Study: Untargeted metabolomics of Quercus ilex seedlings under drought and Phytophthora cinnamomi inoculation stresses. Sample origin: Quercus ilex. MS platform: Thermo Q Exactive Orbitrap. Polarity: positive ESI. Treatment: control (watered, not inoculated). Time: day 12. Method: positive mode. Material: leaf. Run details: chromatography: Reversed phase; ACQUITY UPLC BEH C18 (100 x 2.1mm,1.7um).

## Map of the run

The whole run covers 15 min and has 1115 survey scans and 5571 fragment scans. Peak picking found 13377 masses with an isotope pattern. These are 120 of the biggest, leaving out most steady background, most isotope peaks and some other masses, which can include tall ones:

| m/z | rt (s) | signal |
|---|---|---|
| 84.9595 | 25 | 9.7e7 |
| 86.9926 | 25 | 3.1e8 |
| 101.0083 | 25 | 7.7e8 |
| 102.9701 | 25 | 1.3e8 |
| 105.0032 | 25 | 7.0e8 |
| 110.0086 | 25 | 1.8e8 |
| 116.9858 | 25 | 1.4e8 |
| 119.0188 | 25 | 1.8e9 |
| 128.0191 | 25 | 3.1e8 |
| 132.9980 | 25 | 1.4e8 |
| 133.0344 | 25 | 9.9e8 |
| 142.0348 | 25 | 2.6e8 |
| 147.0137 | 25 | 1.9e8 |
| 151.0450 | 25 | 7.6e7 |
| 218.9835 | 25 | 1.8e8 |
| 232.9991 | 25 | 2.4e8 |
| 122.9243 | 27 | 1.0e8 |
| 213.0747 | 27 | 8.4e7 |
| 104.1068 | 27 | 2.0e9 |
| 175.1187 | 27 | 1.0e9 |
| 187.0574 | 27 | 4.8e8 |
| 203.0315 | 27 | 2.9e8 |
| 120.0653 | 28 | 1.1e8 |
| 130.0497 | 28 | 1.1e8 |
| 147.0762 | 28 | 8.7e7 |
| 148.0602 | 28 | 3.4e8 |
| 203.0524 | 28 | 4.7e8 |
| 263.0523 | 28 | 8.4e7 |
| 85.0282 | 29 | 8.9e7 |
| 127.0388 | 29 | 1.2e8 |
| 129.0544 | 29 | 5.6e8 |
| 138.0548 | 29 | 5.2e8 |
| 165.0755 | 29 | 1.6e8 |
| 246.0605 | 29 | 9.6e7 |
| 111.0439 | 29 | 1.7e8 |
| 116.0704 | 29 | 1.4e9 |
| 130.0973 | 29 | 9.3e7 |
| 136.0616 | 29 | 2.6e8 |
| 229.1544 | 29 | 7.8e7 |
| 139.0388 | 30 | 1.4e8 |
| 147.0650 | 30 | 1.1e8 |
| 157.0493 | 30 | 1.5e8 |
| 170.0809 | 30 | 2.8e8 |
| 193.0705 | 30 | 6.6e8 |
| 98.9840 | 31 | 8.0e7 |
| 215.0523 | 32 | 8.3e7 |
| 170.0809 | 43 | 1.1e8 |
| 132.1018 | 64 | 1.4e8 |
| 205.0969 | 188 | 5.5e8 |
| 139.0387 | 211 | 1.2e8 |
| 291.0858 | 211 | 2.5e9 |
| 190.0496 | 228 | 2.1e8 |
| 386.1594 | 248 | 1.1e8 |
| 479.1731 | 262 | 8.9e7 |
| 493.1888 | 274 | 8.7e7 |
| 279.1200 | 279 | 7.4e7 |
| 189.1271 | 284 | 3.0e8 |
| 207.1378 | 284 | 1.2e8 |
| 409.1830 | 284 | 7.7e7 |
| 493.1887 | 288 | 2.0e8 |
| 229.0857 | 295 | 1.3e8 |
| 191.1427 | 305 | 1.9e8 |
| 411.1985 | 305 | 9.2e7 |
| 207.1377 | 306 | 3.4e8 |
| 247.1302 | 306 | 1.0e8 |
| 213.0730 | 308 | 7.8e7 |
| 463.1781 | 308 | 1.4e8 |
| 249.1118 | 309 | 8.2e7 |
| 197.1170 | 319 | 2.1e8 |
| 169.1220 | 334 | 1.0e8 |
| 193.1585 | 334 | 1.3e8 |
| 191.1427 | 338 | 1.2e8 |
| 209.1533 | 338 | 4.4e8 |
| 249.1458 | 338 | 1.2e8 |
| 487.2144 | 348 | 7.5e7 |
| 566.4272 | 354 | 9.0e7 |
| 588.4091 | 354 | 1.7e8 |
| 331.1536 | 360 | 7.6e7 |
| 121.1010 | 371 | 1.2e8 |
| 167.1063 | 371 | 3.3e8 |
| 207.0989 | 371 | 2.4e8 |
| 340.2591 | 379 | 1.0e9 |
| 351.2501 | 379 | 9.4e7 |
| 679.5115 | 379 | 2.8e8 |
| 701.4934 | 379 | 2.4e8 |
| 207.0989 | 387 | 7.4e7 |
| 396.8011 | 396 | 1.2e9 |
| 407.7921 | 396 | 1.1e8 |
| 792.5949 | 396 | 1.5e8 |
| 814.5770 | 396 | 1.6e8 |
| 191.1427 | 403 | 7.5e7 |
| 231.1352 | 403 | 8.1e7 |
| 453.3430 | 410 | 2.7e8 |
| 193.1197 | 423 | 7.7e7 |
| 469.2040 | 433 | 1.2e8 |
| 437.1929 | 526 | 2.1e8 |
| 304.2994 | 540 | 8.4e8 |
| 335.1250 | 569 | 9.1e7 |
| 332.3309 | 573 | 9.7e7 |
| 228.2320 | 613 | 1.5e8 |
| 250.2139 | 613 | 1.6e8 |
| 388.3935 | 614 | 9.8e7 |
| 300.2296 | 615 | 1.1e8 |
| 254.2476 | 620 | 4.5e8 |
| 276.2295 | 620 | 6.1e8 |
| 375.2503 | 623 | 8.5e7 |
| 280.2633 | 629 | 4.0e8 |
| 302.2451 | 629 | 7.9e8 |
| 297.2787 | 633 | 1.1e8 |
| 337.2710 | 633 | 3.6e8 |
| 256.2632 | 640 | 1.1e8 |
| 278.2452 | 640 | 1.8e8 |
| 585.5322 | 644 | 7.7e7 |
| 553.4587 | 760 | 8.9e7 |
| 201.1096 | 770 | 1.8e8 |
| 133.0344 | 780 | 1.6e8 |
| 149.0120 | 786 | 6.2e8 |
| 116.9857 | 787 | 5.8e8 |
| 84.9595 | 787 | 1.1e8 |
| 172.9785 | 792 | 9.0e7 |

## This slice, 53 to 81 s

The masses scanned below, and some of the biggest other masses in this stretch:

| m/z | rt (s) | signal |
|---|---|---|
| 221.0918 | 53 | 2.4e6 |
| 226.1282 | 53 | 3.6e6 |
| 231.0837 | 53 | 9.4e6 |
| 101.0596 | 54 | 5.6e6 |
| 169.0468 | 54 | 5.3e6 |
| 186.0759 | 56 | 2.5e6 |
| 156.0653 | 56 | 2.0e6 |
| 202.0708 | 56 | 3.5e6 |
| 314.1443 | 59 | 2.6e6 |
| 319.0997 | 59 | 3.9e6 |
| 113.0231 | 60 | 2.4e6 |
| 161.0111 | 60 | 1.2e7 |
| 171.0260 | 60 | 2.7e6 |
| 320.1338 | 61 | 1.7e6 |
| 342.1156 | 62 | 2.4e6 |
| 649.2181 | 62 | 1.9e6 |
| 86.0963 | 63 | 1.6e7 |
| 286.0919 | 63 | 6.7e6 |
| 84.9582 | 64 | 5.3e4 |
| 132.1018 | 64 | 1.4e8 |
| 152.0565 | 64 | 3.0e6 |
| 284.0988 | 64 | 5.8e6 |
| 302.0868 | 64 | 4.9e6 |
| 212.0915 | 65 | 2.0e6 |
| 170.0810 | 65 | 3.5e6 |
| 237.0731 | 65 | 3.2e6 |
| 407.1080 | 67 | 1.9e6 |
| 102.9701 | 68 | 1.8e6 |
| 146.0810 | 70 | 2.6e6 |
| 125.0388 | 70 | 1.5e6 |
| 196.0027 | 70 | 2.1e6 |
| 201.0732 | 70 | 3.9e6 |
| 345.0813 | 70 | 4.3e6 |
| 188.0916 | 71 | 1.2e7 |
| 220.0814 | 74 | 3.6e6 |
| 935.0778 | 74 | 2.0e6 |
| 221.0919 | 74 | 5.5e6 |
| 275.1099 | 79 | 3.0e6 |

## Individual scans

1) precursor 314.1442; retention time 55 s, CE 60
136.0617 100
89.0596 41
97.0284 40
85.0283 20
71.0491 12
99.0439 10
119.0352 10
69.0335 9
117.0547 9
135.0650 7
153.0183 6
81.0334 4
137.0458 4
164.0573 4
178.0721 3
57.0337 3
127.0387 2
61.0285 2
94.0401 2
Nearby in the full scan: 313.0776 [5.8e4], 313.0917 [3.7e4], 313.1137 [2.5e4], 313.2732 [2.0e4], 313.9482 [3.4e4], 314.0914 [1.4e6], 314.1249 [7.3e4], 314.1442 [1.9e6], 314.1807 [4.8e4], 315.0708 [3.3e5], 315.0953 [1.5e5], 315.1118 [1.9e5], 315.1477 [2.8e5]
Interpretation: C11H24NO9+; most likely C11H20O9 as [M+NH4]+. No structure assigned. Confidence 0.93.
Annotated peaks:
69.0335 C4H5O+
71.0491 C4H7O+
81.0334 C5H5O+
85.0283 C4H5O2+
89.0596 C4H9O2+
97.0284 C5H5O2+
99.0439 C5H7O2+
117.0547 C5H9O3+
135.0650 C5H11O4+
153.0183 C7H5O4+

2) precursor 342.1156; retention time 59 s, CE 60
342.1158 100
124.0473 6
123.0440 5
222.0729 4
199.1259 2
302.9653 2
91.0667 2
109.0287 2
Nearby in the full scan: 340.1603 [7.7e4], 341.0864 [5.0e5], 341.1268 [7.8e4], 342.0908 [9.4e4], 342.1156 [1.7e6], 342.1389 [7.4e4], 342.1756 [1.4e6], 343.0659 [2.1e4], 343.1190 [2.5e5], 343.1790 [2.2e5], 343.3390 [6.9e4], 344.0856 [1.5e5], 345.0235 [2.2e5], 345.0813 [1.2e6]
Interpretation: Composition C13H21NNaO8+; not identified further. This ion alone may not settle the call.

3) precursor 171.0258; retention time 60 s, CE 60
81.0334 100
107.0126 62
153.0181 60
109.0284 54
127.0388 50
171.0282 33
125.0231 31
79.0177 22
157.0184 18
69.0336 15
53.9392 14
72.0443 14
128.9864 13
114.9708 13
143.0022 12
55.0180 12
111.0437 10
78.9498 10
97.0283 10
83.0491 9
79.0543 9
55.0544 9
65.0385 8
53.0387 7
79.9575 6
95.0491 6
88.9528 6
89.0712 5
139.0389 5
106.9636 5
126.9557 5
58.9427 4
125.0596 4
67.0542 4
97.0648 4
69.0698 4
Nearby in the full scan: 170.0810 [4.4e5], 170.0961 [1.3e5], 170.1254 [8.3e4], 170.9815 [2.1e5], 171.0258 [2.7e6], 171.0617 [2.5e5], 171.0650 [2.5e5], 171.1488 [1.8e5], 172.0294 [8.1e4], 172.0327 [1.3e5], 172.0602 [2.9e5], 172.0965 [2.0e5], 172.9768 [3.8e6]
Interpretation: Composition C7H7O5+; not identified further. Confidence 0.92.
Annotated peaks:
53.0387 C4H5+
55.0180 C3H3O+
55.0544 C4H7+
65.0385 C5H5+
69.0336 C4H5O+
79.0177 C5H3O+
81.0334 C5H5O+
83.0491 C5H7O+
97.0283 C5H5O2+
109.0284 C6H5O2+
125.0231 C6H5O3+
127.0388 C6H7O3+
153.0181 C7H5O4+
171.0282 C7H7O5+ precursor

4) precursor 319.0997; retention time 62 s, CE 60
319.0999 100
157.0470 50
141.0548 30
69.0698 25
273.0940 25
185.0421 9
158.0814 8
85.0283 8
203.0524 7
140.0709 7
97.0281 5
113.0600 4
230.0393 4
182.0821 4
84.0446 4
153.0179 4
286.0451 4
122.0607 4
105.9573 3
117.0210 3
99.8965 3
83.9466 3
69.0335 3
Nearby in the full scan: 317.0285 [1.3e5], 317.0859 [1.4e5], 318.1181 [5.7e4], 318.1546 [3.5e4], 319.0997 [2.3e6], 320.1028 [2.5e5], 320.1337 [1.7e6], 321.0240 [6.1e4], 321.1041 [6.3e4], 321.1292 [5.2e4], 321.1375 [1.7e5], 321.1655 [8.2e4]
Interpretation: Comes out with scan 1, and together they fit one molecule, C11H20O9, as [M+NH4]+ there and [M+Na]+ here. So this ion is probably C11H20NaO9+.
Annotated peaks:
69.0335 C4H5O+
69.0698 C5H9+
85.0283 C4H5O2+
97.0281 C5H5O2+
113.0600 C6H9O2+
141.0548 C7H9O3+
153.0179 C7H5O4+
157.0470 C5H10NaO4+
185.0421 C6H10NaO5+
203.0524 C6H12NaO6+
273.0940 C10H18NaO7+
319.0999 C11H20NaO9+ precursor

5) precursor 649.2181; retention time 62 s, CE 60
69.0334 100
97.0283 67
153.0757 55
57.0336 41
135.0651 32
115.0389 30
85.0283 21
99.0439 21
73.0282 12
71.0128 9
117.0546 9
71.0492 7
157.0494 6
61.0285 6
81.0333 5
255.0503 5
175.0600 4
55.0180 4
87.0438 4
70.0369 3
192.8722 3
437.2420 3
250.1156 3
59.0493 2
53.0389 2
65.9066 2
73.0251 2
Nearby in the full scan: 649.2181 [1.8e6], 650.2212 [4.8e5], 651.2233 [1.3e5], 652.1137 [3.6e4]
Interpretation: Best ion formula, uncertain: C24H41O20+. Confidence 0.83.
Annotated peaks:
57.0336 C3H5O+
61.0285 C2H5O2+
69.0334 C4H5O+
71.0128 C3H3O2+
71.0492 C4H7O+
73.0282 C3H5O2+
81.0333 C5H5O+
85.0283 C4H5O2+
97.0283 C5H5O2+
99.0439 C5H7O2+
115.0389 C5H7O3+
117.0546 C5H9O3+
135.0651 C5H11O4+
153.0757 C5H13O5+
157.0494 C7H9O4+
175.0600 C7H11O5+
255.0503 C11H11O7+

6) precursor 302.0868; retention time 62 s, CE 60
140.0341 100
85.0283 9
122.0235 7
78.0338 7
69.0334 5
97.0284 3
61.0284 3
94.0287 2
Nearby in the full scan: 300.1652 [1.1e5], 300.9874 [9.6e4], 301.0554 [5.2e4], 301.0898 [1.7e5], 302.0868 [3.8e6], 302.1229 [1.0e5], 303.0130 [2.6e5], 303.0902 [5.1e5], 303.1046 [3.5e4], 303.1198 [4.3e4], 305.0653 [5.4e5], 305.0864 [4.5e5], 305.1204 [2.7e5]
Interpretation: Composition C12H16NO8+; not identified further. Confidence 1.00.
Annotated peaks:
69.0334 C4H5O+
78.0338 C5H4N+
85.0283 C4H5O2+
122.0235 C6H4NO2+
140.0341 C6H6NO3+

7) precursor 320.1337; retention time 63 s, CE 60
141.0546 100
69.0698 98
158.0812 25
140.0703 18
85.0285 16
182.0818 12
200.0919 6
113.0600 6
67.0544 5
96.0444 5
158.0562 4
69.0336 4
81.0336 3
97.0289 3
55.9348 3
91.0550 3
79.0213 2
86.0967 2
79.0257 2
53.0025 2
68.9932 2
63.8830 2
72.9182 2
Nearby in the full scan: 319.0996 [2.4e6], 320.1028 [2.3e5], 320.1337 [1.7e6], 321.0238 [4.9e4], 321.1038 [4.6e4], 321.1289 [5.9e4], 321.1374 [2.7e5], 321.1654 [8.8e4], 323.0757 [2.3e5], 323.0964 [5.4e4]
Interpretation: Composition C13H22NO8+; not identified further. Confidence 0.99.
Annotated peaks:
67.0544 C5H7+
69.0698 C5H9+
85.0285 C4H5O2+
96.0444 C5H6NO+
113.0600 C6H9O2+
140.0703 C7H10NO2+
141.0546 C7H9O3+
158.0812 C7H12NO3+
182.0818 C9H12NO3+
200.0919 C9H14NO4+

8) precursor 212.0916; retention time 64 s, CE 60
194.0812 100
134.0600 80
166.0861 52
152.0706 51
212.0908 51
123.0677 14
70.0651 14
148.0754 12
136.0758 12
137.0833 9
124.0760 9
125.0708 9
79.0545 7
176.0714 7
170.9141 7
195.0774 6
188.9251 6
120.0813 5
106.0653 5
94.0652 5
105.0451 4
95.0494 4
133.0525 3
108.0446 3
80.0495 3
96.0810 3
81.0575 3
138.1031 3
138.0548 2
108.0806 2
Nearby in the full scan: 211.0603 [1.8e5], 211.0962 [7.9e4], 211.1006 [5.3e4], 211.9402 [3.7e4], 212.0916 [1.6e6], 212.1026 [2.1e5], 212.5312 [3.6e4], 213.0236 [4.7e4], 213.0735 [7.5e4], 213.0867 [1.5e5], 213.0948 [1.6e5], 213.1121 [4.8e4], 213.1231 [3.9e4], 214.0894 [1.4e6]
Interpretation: C10H14NO4+; most likely C10H13NO4 as [M+H]+. No structure assigned. Confidence 0.97.
Structure candidates for C10H13NO4 [M+H]+, most likely first:
Cc1ncc(CCC(=O)O)c(CO)c1O 33%
Cc1ncc(CO)c(CCC(=O)O)c1O 7%
none of these 60%
Annotated peaks:
70.0651 C4H8N+
79.0545 C6H7+
94.0652 C6H8N+
106.0653 C7H8N+
120.0813 C8H10N+
123.0677 C7H9NO+•
124.0760 C7H10NO+
134.0600 C8H8NO+
136.0758 C8H10NO+
148.0754 C9H10NO+
152.0706 C8H10NO2+
166.0861 C9H12NO2+
176.0714 C10H10NO2+
194.0812 C10H12NO3+
212.0908 C10H14NO4+ precursor

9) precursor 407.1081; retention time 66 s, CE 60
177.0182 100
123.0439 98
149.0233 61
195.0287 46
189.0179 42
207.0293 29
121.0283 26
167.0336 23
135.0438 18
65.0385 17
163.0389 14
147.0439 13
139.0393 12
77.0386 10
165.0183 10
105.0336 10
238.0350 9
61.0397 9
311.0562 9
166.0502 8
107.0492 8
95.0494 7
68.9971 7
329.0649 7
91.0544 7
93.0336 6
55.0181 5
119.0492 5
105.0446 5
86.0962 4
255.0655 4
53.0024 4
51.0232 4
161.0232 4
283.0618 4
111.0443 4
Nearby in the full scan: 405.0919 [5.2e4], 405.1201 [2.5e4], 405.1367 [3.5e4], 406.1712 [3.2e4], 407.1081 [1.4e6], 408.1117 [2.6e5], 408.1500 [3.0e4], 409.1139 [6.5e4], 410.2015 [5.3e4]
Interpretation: Formula candidates: C18H19N2O9+, score 0.89. If right, neutral C18H18N2O9, [M+H]+. Under C18H19N2O9+: fragment formulas: 329.0649 C17H13O7+, 255.0655 C15H11O4+, 238.0350 C10H8NO6+, 207.0293 C10H7O5+, 195.0287 C9H7O5+, 177.0182 C9H5O4+, 167.0336 C8H7O4+, 166.0502 C8H8NO3+, 165.0183 C8H5O4+, 163.0389 C9H7O3+, 149.0233 C8H5O3+, 147.0439 C9H7O2+, 139.0393 C7H7O3+, 135.0438 C8H7O2+, 123.0439 C7H7O2+, 121.0283 C7H5O2+, 119.0492 C8H7O+, 107.0492 C7H7O+, 105.0446 C6H5N2+, 105.0336 C7H5O+, 95.0494 C6H7O+, 93.0336 C6H5O+, 91.0544 C7H7+, 86.0962 C5H12N+, 77.0386 C6H5+, 68.9971 C3HO2+, 65.0385 C5H5+, 55.0181 C3H3O+.

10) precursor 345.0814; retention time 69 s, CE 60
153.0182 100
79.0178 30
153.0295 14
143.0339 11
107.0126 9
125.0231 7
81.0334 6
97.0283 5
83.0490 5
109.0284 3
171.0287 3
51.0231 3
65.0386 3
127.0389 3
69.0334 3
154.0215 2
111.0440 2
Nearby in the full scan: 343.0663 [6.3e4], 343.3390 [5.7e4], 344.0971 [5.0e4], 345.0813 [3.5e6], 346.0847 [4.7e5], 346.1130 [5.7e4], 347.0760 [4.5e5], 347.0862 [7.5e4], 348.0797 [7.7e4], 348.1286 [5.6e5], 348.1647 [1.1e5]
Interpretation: Composition C14H17O10+; not identified further. Confidence 1.00.
Annotated peaks:
79.0178 C5H3O+
81.0334 C5H5O+
83.0490 C5H7O+
97.0283 C5H5O2+
125.0231 C6H5O3+
143.0339 C6H7O4+
153.0182 C7H5O4+

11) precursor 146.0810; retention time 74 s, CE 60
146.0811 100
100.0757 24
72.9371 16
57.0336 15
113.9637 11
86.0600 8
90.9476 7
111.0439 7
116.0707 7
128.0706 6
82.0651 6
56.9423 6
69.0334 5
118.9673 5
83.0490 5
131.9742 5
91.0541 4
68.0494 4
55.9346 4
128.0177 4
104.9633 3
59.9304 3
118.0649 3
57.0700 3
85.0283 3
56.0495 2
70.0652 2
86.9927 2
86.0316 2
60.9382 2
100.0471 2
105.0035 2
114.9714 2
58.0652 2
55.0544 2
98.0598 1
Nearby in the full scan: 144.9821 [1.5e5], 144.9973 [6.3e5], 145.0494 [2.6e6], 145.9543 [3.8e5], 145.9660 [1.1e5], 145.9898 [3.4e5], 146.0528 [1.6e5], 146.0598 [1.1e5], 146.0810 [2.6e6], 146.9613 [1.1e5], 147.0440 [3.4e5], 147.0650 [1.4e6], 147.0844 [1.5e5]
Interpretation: Best ion formula, uncertain: C6H12NO3+. Confidence 0.58.
Structure candidates for C6H11NO3 [M+H]+, most likely first:
OCC12COCN1COC2 10%
none of these 90%
Annotated peaks:
55.0544 C4H7+
56.0495 C3H6N+
57.0336 C3H5O+
57.0700 C4H9+
58.0652 C3H8N+
68.0494 C4H6N+
69.0334 C4H5O+
70.0652 C4H8N+
82.0651 C5H8N+
83.0490 C5H7O+
85.0283 C4H5O2+
86.0600 C4H8NO+
98.0598 C5H8NO+
100.0757 C5H10NO+
111.0439 C6H7O2+
116.0707 C5H10NO2+
128.0706 C6H10NO2+
146.0811 C6H12NO3+ precursor

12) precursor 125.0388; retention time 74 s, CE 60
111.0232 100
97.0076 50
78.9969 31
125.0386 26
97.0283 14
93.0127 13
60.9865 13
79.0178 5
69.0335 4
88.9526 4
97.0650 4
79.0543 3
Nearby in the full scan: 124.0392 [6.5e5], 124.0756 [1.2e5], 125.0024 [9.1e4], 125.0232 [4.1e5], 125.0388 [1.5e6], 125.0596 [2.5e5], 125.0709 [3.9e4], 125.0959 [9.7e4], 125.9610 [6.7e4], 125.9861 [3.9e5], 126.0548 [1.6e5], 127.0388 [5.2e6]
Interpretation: Probably not a sample metabolite as such: aluminium adduct ion, AlC2H10O4+. Confidence 0.86.

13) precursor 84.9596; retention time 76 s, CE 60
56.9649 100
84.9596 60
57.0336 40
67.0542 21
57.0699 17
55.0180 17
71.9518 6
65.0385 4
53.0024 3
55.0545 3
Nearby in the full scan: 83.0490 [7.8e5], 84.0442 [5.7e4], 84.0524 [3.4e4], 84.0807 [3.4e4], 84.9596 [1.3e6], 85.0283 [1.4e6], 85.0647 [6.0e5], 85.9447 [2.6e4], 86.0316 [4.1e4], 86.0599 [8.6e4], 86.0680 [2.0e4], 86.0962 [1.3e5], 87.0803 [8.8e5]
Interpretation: Likely inorganic or metal-containing ion. Confidence 0.80. The spectrum may be mixed.

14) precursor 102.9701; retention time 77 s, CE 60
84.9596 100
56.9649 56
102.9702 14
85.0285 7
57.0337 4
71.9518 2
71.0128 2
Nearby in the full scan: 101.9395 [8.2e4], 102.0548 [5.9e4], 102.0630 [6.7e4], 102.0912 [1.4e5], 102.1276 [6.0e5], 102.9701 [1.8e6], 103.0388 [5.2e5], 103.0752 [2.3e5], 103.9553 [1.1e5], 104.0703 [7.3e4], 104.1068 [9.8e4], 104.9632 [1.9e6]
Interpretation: Neutral losses: H2O to 84.9596, CH2O2 to 56.9649.

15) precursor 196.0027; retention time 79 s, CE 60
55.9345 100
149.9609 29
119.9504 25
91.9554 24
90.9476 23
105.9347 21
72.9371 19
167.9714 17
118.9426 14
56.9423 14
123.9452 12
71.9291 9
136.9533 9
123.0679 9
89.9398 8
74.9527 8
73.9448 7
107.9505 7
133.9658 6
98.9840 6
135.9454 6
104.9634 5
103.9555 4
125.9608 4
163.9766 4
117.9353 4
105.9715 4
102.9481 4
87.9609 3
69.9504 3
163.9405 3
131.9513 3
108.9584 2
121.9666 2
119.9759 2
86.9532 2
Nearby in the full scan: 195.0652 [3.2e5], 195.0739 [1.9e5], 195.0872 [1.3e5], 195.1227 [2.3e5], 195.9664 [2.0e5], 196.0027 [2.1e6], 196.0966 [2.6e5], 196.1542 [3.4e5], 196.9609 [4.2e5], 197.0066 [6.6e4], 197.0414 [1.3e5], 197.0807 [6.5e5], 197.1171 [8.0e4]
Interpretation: Likely inorganic or metal-containing ion. Confidence 0.80.

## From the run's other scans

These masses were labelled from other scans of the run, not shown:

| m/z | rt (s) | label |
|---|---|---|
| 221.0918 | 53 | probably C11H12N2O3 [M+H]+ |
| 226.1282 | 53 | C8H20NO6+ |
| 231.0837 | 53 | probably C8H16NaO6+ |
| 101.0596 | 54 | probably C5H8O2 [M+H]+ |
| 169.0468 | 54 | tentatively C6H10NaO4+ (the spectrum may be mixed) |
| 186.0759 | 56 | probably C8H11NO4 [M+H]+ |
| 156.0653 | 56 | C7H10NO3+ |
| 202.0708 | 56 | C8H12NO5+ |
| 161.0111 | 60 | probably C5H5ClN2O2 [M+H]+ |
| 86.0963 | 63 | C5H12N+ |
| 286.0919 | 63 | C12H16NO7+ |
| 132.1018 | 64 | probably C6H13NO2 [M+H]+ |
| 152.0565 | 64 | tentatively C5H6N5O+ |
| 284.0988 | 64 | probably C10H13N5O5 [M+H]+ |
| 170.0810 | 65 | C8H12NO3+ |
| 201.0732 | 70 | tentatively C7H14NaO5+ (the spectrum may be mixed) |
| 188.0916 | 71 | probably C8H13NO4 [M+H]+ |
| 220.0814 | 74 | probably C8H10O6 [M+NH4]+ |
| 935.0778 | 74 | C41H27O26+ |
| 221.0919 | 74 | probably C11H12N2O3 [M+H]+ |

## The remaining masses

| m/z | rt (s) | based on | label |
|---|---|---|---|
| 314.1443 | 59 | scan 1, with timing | probably [M+NH4]+ of the molecule that gives 319.0997 (C11H20O9) |
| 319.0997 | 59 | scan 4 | probably C11H20O9 [M+Na]+ |
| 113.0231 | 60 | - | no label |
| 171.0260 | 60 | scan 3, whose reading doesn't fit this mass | no label |
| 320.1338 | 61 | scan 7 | C13H22NO8+ |
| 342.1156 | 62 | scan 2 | probably C13H21NNaO8+ |
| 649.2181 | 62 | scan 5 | tentatively C24H41O20+ |
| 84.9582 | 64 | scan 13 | probably an inorganic or metal-containing ion |
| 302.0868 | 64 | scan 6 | C12H16NO8+ |
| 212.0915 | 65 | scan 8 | probably C10H13NO4 [M+H]+ |
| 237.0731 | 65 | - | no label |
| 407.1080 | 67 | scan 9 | no label |
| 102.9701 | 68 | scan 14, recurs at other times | no label (perhaps background, or a peak's tail) |
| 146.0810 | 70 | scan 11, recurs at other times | tentatively C6H12NO3+ (perhaps background, or a peak's tail) |
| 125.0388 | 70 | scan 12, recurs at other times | probably an aluminium adduct ion (perhaps background, or a peak's tail) |
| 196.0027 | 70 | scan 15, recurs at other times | probably an inorganic or metal-containing ion (perhaps background, or a peak's tail) |
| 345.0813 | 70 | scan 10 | C14H17O10+ |
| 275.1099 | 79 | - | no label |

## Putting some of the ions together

- At 59 s, 2 masses probably come from one molecule, C11H20O9: 319.0997 [M+Na]+ and 314.1443 [M+NH4]+.